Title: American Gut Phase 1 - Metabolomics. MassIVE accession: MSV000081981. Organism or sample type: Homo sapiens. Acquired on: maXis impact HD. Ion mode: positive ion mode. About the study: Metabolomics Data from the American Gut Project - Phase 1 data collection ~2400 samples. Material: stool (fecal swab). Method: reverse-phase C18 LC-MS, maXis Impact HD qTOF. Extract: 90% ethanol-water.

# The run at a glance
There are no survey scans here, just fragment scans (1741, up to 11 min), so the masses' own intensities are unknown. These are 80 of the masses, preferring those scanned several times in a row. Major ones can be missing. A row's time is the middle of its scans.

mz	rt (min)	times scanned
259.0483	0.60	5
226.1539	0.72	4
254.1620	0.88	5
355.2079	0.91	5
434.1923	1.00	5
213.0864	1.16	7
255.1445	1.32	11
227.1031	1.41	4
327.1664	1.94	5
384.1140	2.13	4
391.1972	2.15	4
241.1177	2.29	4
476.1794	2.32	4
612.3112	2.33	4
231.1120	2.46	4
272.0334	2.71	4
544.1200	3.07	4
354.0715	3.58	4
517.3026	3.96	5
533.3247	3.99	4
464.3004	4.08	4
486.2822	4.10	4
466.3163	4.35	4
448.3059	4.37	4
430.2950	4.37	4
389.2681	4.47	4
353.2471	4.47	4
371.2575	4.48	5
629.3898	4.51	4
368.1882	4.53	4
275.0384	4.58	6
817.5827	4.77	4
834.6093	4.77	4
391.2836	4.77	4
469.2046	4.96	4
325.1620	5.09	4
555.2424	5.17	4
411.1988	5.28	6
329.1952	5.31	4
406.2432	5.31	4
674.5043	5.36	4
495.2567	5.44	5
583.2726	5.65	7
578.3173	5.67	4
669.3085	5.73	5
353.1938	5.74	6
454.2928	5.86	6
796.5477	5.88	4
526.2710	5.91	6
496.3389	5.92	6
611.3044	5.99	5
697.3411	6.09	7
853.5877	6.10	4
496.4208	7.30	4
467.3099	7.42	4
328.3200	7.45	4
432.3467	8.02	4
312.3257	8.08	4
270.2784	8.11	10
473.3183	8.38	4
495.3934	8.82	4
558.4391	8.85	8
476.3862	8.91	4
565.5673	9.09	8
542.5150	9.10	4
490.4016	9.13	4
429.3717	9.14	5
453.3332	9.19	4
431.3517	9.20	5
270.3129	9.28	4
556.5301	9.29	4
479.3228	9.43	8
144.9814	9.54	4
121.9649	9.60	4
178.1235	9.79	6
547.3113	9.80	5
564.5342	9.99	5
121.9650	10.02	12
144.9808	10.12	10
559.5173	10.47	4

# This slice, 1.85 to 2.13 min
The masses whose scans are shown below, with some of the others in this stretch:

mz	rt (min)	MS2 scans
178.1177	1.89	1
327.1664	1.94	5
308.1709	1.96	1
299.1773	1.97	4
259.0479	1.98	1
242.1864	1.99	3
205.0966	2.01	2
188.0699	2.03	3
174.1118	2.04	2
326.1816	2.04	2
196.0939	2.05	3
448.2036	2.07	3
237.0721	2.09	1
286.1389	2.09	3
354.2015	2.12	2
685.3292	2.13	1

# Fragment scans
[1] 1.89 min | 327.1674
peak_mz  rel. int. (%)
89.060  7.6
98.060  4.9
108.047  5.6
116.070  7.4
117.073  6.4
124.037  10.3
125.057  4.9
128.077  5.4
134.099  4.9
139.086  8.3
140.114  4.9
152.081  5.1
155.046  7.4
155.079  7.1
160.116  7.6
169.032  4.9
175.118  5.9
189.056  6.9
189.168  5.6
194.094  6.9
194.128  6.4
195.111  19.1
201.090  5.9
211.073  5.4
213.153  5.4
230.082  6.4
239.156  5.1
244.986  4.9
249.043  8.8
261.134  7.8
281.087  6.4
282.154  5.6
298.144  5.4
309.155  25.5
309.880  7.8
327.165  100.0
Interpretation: Losses from the precursor: H2O to 309.155. Fragments with one fitting formula: 152.081 C7H10N3O+, 139.086 C7H11N2O+, 116.070 C5H10NO2+, 98.060 C5H8NO+, 89.060 C4H9O2+. Possible markers: 89.060 (polyethylene glycol unit).

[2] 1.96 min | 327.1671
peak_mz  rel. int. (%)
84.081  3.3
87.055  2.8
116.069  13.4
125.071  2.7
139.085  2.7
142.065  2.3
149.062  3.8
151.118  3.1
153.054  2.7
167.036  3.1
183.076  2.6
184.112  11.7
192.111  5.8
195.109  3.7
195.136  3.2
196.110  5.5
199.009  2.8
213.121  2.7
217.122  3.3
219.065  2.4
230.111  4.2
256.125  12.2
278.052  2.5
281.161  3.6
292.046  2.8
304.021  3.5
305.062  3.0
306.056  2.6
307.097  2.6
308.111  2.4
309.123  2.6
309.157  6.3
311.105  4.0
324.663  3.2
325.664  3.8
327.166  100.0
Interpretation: Losses from the precursor: H2O to 309.157, CH2O2 to 281.161. Fragments with one fitting formula: 87.055 C3H7N2O+, 84.081 C5H10N+. Possible markers: 84.081 (lysine or pipecolate immonium).

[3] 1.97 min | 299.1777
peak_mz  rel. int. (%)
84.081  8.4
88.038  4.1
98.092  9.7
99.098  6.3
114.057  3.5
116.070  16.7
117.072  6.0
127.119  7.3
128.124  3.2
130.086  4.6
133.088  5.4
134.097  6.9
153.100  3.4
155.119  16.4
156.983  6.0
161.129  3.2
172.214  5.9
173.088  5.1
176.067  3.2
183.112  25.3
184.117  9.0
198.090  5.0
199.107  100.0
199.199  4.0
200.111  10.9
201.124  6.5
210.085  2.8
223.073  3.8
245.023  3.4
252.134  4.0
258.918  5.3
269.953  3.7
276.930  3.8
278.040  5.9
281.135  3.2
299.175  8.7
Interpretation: Fragments with one fitting formula: 116.070 C5H10NO2+, 84.081 C5H10N+.

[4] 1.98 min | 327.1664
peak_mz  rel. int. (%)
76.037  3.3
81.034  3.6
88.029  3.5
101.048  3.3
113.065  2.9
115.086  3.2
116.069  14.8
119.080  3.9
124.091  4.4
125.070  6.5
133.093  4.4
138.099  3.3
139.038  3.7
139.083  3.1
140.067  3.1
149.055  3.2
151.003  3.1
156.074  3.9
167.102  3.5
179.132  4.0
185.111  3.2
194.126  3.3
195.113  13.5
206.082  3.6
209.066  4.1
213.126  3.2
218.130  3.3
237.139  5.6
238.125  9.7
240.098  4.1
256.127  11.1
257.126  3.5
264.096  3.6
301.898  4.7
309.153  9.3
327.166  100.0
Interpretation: Fragments with one fitting formula: 139.038 C7H7O3+, 119.080 C4H11N2O2+, 116.069 C5H10NO2+, 115.086 C5H11N2O+, 81.034 C5H5O+.

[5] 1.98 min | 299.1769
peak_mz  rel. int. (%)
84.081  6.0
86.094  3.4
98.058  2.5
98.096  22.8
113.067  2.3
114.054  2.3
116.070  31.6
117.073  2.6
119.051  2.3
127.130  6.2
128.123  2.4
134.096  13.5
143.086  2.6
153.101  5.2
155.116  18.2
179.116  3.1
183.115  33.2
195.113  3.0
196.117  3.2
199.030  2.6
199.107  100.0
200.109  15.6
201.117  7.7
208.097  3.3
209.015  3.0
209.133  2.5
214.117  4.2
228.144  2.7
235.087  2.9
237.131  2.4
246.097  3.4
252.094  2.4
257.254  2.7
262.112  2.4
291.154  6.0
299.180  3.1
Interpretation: Fragments with one fitting formula: 134.096 C9H12N+, 116.070 C5H10NO2+, 98.096 C6H12N+, 84.081 C5H10N+.

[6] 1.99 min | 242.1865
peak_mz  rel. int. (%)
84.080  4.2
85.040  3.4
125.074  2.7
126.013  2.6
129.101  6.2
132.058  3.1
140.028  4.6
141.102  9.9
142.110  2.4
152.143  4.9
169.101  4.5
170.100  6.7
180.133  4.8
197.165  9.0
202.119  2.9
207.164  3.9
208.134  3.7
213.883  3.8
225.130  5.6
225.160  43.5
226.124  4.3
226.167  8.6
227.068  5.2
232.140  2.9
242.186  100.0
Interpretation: Best ion formula, uncertain: C12H24N3O2+. A better scan would help confirm this.

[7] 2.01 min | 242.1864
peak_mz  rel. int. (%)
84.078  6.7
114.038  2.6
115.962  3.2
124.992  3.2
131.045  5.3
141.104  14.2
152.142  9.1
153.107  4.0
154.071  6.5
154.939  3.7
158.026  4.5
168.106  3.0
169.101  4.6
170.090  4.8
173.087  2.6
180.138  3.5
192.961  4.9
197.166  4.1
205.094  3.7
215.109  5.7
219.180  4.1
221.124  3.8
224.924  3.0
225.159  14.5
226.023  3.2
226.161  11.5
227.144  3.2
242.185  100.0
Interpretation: Ion formula C12H24N3O2+; adduct and structure open. A better scan would help confirm this.

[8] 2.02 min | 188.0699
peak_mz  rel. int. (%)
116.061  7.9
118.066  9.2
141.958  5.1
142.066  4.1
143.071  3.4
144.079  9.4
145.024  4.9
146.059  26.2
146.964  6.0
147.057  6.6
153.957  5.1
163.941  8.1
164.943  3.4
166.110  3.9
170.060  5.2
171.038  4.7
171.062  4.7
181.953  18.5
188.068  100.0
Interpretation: Losses from the precursor: C2H2O to 146.059, CO2 to 144.079.

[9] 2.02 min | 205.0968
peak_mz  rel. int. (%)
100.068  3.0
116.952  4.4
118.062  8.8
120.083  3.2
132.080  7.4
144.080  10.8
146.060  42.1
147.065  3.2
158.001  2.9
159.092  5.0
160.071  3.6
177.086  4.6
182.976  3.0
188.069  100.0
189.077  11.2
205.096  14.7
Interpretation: [M+H]+, C11H12N2O2, NC(Cc1c[nH]c2ccccc12)C(=O)O, Tryptophan [level 2] The isomer O=C(O)CNCc1c[nH]c2ccccc12 fits about as well.
Peaks:
- m/z 132.080 C9H10N+ (C2H3NO2 lost)
- m/z 144.080 C10H10N+ (CH3NO2 lost)
- m/z 146.060 C9H8NO+ (C2H5NO lost)
- m/z 188.069 C11H10NO2+ (NH3 lost)
- m/z 205.096 precursor

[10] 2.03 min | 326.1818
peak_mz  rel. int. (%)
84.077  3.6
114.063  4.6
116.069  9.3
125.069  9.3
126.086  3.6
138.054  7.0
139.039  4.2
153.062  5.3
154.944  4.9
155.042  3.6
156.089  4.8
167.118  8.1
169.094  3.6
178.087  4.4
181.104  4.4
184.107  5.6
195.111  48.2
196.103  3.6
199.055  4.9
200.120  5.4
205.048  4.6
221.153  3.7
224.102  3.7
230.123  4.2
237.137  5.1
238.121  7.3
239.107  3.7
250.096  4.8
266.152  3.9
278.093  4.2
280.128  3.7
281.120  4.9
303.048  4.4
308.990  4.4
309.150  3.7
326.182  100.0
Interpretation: Ion formula C14H24N5O4+; adduct and structure open. A better scan would help confirm this.
Peaks:
- m/z 138.054 C7H8NO2+
- m/z 139.039 C7H7O3+
- m/z 167.118 C9H15N2O+
- m/z 184.107 C8H14N3O2+
- m/z 195.111 C10H15N2O2+
- m/z 224.102 C10H14N3O3+
- m/z 230.123 C8H16N5O3+ (C6H8O lost)
- m/z 238.121 C14H14N4+•
- m/z 280.128 C13H18N3O4+ (CH6N2 lost)
- m/z 326.182 precursor
Chance of each structure for C14H23N5O4 [M+H]+:
- 0.08 NC(=O)CC(NC(=O)C1CCCN1C(=O)C1CCCN1)C(N)=O
- 0.03 NCCCC1NC(=O)C2CCCN2C(=O)CNC(=O)CNC1=O (in silico)
- 0.89 something else

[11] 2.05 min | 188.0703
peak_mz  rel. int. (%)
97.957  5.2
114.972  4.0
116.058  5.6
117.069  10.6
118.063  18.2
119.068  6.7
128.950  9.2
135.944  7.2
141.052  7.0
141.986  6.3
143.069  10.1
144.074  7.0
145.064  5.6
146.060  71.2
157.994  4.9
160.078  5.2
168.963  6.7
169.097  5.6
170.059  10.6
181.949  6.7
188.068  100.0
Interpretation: Comes out with scan 9, and together they fit one molecule, C11H12N2O2, as [M+H]+ there and [M+H-NH3]+ here. Going by this scan only: Losses from the precursor: H2O to 170.059, C2H2O to 146.060. Candidate ion formulas, none certain: C11H10NO2+ 0.83. Assuming C11H10NO2+: assigned ions: 170.059 C11H8NO+, 146.060 C9H8NO+, 145.064 C10H9O+, 117.069 C9H9+. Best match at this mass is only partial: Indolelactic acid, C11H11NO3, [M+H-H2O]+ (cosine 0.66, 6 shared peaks).

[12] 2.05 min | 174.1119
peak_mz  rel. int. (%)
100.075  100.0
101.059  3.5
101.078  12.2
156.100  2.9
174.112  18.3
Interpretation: Likely formula C8H15NO3 ([M+H]+, ion C8H16NO3+).
Peaks:
- m/z 100.075 C5H10NO+ (C3H6O2 lost)
- m/z 174.112 precursor

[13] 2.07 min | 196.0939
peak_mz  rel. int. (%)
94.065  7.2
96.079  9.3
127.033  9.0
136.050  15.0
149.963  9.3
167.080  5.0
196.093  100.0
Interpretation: Appears at about the same time as scan 12, and together they fit one molecule, C8H15NO3, as [M+H]+ there and [M+Na]+ here. The ion is then C8H15NNaO3+.

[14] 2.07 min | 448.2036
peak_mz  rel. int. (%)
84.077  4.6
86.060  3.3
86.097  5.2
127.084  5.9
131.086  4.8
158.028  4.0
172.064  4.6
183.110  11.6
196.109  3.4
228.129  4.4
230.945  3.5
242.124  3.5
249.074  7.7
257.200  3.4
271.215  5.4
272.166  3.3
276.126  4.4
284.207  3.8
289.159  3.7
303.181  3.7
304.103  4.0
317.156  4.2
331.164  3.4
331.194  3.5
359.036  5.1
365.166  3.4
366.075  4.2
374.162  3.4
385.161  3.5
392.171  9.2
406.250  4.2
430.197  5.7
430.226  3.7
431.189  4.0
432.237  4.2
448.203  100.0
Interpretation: Fragments with one fitting formula: 86.097 C5H12N+, 86.060 C4H8NO+. Possible markers: 86.097 (leucine or isoleucine immonium).

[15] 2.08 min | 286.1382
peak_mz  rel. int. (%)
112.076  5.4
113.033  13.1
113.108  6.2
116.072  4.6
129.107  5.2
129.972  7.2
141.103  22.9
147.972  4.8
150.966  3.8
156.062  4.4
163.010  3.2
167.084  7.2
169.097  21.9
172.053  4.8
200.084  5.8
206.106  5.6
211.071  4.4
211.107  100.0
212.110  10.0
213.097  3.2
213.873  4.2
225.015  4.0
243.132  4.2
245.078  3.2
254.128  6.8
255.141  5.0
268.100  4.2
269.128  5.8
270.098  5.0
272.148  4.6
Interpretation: Best ion formula, uncertain: C12H20N3O5+. A better scan would help confirm this.
Peaks:
- m/z 112.076 C6H10NO+
- m/z 113.033 C4H5N2O2+
- m/z 169.097 C8H13N2O2+
- m/z 211.071 C9H11N2O4+ (C3H9NO lost)
- m/z 211.107 C10H15N2O3+ (C2H5NO2 lost)
- m/z 243.132 C11H19N2O4+ (HNCO lost)

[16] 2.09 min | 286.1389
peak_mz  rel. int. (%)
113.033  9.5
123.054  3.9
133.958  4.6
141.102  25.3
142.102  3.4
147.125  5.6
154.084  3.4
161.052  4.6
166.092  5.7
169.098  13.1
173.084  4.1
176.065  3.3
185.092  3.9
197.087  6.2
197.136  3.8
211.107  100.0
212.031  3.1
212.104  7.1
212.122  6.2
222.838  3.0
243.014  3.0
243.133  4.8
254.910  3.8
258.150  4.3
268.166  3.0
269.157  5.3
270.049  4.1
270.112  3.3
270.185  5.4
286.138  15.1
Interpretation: Best ion formula, uncertain: C12H20N3O5+. A better scan would help confirm this.
Peaks:
- m/z 141.102 C7H13N2O+
- m/z 211.107 C10H15N2O3+ (C2H5NO2 lost)
- m/z 243.133 C11H19N2O4+ (HNCO lost)
- m/z 286.138 precursor

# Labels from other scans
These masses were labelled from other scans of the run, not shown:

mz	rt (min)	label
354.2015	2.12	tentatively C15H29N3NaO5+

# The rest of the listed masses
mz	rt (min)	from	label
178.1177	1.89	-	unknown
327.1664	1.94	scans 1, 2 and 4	unknown
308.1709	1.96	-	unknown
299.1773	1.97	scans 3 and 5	unknown
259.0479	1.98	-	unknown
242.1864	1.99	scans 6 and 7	tentatively C12H24N3O2+
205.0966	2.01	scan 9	putatively Tryptophan or an isomer, C11H12N2O2 [M+H]+
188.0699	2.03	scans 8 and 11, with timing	probably [M+H-NH3]+ of the molecule that gives 205.0966 (putatively Tryptophan or an isomer)
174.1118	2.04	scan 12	probably C8H15NO3 [M+H]+
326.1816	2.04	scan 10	probably C14H24N5O4+
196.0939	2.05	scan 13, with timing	probably [M+Na]+ of the molecule that gives 174.1118 (C8H15NO3)
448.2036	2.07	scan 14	unknown
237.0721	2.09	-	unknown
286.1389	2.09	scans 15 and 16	tentatively C12H20N3O5+
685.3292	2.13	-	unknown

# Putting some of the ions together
- At 2.01 min, 2 masses probably come from one molecule, putatively Tryptophan or an isomer (C11H12N2O2): 205.0966 [M+H]+ and 188.0699 [M+H-NH3]+.
- At 2.04 min, 2 masses probably come from one molecule, C8H15NO3: 174.1118 [M+H]+ and 196.0939 [M+Na]+.